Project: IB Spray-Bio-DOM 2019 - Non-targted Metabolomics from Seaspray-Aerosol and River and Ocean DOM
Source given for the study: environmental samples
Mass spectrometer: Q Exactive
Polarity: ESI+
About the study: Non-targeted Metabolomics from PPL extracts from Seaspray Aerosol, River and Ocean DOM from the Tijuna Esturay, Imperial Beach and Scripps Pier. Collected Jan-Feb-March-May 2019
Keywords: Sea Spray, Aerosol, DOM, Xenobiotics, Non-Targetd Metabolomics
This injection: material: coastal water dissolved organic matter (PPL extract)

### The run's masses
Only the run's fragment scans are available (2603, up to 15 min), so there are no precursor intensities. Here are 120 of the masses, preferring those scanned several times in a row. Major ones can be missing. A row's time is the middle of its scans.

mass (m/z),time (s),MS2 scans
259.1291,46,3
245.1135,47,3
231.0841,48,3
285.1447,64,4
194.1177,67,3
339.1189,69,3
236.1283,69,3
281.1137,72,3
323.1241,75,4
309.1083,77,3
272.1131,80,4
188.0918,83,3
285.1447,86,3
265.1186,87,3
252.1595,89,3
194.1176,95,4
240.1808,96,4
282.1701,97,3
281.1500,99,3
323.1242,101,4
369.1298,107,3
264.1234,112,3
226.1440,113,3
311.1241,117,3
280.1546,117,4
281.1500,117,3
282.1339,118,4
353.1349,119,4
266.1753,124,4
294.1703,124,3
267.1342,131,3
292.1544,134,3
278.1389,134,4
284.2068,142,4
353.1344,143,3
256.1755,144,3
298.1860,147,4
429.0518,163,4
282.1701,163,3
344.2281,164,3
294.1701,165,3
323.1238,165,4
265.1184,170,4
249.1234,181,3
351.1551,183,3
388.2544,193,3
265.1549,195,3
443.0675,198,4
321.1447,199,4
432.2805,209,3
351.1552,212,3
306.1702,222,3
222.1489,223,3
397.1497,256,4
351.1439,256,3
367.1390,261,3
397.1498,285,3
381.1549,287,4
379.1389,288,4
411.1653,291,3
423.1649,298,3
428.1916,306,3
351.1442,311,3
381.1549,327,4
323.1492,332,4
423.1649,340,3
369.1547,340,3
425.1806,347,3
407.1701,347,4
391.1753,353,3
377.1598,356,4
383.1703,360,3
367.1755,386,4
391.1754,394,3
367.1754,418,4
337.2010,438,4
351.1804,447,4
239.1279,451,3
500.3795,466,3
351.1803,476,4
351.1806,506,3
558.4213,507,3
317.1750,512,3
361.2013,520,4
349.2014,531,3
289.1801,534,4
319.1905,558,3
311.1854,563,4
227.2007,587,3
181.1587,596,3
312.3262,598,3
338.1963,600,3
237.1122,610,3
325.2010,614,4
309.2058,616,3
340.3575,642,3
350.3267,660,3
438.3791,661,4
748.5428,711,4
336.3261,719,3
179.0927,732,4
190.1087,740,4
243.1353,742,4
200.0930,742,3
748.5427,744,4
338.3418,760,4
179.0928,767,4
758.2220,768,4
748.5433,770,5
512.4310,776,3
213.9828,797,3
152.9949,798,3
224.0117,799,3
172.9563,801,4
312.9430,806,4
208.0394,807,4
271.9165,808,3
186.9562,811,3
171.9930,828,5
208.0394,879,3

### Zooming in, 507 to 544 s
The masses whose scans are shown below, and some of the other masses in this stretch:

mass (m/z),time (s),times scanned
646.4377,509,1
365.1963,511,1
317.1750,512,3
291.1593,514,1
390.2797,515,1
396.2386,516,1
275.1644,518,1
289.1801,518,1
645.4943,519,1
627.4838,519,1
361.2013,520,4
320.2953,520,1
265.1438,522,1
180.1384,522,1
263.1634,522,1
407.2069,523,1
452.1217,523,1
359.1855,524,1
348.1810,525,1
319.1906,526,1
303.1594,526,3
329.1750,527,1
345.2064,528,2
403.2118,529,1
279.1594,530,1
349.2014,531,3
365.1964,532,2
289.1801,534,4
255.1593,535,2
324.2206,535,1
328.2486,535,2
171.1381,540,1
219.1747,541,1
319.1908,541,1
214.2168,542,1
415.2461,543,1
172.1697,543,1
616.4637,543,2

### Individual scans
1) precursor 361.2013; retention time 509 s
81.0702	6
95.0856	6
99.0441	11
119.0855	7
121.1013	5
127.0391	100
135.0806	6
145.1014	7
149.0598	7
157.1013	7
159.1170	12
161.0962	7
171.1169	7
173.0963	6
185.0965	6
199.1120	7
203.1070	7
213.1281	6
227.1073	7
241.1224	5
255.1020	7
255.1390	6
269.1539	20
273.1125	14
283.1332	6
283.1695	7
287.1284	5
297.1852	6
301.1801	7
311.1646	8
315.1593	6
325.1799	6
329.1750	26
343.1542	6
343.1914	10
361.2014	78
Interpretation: Ion formula C21H29O5+; adduct and structure open.

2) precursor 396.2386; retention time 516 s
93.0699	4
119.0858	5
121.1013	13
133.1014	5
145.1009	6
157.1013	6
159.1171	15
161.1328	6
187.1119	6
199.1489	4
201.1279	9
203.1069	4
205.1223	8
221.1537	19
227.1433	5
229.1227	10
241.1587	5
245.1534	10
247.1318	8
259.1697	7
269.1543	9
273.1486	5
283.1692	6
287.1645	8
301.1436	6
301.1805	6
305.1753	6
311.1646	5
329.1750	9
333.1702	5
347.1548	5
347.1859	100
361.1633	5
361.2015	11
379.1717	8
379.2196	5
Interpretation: Ion C21H34NO6+, likely [M+NH4]+ of C21H30O6; structure open.

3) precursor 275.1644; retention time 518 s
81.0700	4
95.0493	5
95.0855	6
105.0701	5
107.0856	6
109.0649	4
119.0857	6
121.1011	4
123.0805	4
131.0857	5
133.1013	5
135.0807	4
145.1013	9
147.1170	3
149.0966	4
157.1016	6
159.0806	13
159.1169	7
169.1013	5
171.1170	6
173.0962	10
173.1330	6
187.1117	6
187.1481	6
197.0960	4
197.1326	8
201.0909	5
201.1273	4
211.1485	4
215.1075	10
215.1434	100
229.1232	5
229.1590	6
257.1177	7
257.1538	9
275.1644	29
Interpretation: Ion formula C17H23O3+; adduct and structure open.

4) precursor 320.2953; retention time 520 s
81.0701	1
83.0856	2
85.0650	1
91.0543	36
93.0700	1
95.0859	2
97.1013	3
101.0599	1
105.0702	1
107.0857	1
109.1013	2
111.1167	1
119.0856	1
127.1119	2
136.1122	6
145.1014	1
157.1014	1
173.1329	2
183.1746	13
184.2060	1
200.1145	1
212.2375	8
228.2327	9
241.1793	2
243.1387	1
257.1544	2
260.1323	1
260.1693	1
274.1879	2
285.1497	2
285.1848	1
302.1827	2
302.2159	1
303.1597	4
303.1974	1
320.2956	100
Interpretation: Ion formula C21H38NO+; adduct and structure open.

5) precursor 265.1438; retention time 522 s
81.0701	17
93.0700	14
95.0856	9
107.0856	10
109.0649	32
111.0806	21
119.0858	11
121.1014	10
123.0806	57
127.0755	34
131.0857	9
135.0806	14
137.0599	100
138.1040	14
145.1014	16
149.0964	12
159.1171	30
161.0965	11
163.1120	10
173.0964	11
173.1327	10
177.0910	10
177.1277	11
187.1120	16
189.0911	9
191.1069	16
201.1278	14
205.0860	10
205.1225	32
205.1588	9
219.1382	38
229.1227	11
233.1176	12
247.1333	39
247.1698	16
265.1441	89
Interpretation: Ion formula C15H21O4+; adduct and structure open.

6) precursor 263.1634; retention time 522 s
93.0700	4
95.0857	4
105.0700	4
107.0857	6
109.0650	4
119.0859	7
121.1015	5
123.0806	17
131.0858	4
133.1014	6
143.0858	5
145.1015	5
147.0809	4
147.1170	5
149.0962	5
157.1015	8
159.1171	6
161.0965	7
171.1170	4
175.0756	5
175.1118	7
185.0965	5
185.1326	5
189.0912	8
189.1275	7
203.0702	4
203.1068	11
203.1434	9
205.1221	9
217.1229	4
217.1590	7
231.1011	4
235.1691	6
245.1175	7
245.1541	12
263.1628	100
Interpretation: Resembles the [M+H]+ spectrum of Damsin (C=C1C(=O)OC2C1CCC(C)C1CCC(=O)C12C, m/z 249.1485); the precursor differs by +CH2. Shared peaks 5, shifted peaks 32. Likely C16H22O3, observed as [M+H]+. The scaffold is a hypothesis.

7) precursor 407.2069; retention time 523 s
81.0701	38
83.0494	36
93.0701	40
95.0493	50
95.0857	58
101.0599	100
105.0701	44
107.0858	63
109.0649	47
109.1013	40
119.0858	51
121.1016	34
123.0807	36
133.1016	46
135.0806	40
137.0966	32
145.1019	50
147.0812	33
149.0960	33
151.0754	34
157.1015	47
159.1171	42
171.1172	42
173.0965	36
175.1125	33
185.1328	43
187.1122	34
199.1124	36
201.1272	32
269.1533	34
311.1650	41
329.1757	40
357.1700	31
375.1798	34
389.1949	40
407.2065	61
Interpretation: Ion formula C22H31O7+; adduct and structure open.

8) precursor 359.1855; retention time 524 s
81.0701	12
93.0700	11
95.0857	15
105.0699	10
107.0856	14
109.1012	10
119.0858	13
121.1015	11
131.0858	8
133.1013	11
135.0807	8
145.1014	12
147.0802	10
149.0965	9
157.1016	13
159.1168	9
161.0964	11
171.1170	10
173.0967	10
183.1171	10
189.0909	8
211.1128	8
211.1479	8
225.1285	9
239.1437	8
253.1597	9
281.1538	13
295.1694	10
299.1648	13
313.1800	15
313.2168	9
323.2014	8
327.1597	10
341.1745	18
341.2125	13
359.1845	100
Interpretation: Ion formula C21H27O5+; adduct and structure open.

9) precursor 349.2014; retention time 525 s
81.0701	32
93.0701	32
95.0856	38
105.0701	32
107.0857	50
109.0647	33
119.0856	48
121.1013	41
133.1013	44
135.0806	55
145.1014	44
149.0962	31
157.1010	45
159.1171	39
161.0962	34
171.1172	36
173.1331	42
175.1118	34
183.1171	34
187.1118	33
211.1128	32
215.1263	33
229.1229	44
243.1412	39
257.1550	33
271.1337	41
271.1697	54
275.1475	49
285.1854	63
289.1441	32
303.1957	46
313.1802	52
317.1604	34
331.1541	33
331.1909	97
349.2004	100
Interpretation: Ion formula C20H29O5+; adduct and structure open.

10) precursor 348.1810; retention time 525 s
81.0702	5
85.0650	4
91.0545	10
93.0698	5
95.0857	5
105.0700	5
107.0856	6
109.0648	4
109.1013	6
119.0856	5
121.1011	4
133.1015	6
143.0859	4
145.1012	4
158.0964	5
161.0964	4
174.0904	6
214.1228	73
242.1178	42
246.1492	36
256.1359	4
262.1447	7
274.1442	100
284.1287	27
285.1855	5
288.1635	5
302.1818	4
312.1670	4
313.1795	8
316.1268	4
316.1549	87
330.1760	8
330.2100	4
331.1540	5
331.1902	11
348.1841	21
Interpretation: Ion C19H26NO5+, likely [M+H]+ of C19H25NO5; structure open.

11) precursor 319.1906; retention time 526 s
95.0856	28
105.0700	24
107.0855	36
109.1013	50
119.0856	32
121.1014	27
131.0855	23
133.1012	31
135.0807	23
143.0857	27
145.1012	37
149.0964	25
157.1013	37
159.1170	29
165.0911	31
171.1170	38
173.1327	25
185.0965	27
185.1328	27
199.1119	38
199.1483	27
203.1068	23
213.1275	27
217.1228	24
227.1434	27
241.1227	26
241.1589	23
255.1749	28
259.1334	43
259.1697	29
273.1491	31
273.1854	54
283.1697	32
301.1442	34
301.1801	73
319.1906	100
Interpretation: Ion formula C19H27O4+; adduct and structure open.

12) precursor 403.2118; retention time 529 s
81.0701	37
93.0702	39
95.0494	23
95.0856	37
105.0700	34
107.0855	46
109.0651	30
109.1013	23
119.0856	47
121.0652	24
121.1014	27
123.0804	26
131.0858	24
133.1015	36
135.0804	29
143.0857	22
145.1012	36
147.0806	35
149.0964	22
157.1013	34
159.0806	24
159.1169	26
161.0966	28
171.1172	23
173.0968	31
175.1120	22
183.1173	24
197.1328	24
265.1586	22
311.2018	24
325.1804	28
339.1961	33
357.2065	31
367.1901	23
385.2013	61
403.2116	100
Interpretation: Ion formula C23H31O6+; adduct and structure open.

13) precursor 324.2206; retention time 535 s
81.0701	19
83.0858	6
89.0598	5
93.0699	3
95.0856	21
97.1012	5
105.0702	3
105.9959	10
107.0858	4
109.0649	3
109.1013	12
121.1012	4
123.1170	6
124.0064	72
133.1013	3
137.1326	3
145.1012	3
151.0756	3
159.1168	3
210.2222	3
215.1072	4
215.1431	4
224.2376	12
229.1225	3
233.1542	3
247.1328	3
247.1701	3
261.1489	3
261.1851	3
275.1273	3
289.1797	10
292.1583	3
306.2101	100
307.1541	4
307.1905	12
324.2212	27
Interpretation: Ion C15H34NO4S+, likely [M+H]+ of C15H33NO4S; structure open.
Candidates for C15H33NO4S [M+H]+, with the chance of each: CCCCCCCCCCCCC(O)C(N)CS(=O)(=O)O (in silico), p=0.13; CC(C)CCCCCCCCCC(O)C(N)CS(=O)(=O)O (in silico), p=0.03; not listed, p=0.84

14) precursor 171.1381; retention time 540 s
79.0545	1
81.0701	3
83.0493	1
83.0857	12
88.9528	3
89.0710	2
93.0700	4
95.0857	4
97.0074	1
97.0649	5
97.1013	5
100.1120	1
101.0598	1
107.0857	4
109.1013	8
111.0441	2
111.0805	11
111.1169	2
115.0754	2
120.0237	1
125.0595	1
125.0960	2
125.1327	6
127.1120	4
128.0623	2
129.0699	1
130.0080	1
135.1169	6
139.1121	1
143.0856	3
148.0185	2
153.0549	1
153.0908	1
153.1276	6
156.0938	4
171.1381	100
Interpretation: Ion formula C10H19O2+; adduct and structure open. Likely class: Lactones.

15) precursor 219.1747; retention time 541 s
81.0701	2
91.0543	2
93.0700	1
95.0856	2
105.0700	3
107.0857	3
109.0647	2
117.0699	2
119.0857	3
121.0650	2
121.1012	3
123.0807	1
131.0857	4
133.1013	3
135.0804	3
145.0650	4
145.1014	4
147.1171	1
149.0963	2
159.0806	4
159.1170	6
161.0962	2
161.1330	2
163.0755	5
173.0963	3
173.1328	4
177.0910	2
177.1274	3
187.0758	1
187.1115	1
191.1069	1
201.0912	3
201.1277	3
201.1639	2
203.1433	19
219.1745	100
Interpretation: Ion formula C15H23O+; adduct and structure open.

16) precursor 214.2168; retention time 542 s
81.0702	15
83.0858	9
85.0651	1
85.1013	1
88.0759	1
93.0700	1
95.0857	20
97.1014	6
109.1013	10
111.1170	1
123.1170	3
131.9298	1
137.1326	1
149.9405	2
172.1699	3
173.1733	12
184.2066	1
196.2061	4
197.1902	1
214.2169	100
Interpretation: Ion C13H28NO+, likely [M+H]+ of C13H27NO; structure open.
Candidates for C13H27NO [M+H]+, with the chance of each: 2-aminotridec-4-en-1-ol, CCCCCCCCC=CCC(N)CO, p=0.23; 13-aminotridecan-2-one, CC(=O)CCCCCCCCCCCN, p=0.13; 11-(oxiran-2-yl)undecan-1-amine, NCCCCCCCCCCCC1CO1, p=0.08; not listed, p=0.56

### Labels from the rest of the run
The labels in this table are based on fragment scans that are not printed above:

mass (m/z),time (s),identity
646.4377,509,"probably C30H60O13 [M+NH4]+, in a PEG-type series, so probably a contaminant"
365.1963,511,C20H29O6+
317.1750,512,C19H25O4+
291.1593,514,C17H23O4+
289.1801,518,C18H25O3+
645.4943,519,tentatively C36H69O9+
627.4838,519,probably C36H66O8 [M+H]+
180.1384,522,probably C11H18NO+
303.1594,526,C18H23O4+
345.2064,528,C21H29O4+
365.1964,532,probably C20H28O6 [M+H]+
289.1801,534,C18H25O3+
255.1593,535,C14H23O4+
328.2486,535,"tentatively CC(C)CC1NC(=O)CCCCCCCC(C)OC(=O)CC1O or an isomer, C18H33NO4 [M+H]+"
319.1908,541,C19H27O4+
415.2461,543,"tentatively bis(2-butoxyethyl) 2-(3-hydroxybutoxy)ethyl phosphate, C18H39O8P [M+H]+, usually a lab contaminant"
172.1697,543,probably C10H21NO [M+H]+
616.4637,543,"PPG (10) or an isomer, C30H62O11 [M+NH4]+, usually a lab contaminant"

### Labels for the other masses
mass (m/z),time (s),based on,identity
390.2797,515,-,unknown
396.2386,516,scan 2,probably C21H30O6 [M+NH4]+
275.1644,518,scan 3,C17H23O3+
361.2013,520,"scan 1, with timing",probably [M+H-H2O]+ of the molecule that gives 396.2386 (C21H30O6)
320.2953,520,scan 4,C21H38NO+
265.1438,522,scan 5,C15H21O4+
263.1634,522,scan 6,probably C16H22O3 [M+H]+
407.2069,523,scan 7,C22H31O7+
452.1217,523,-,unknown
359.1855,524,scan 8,C21H27O5+
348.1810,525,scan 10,probably C19H25NO5 [M+H]+
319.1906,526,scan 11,C19H27O4+
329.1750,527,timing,probably [M+H-2H2O]+ of the molecule that gives 365.1964 (C20H28O6)
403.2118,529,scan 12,C23H31O6+
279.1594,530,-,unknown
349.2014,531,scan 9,C20H29O5+
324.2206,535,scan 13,probably C15H33NO4S [M+H]+
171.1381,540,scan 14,C10H19O2+
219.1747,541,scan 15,C15H23O+
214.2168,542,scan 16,probably C13H27NO [M+H]+

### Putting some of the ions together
- At 516 s, 2 masses probably come from one molecule, C21H30O6: 396.2386 [M+NH4]+ and 361.2013 [M+H-H2O]+.
- At 532 s, 2 masses probably come from one molecule, C20H28O6: 365.1964 [M+H]+ and 329.1750 [M+H-2H2O]+.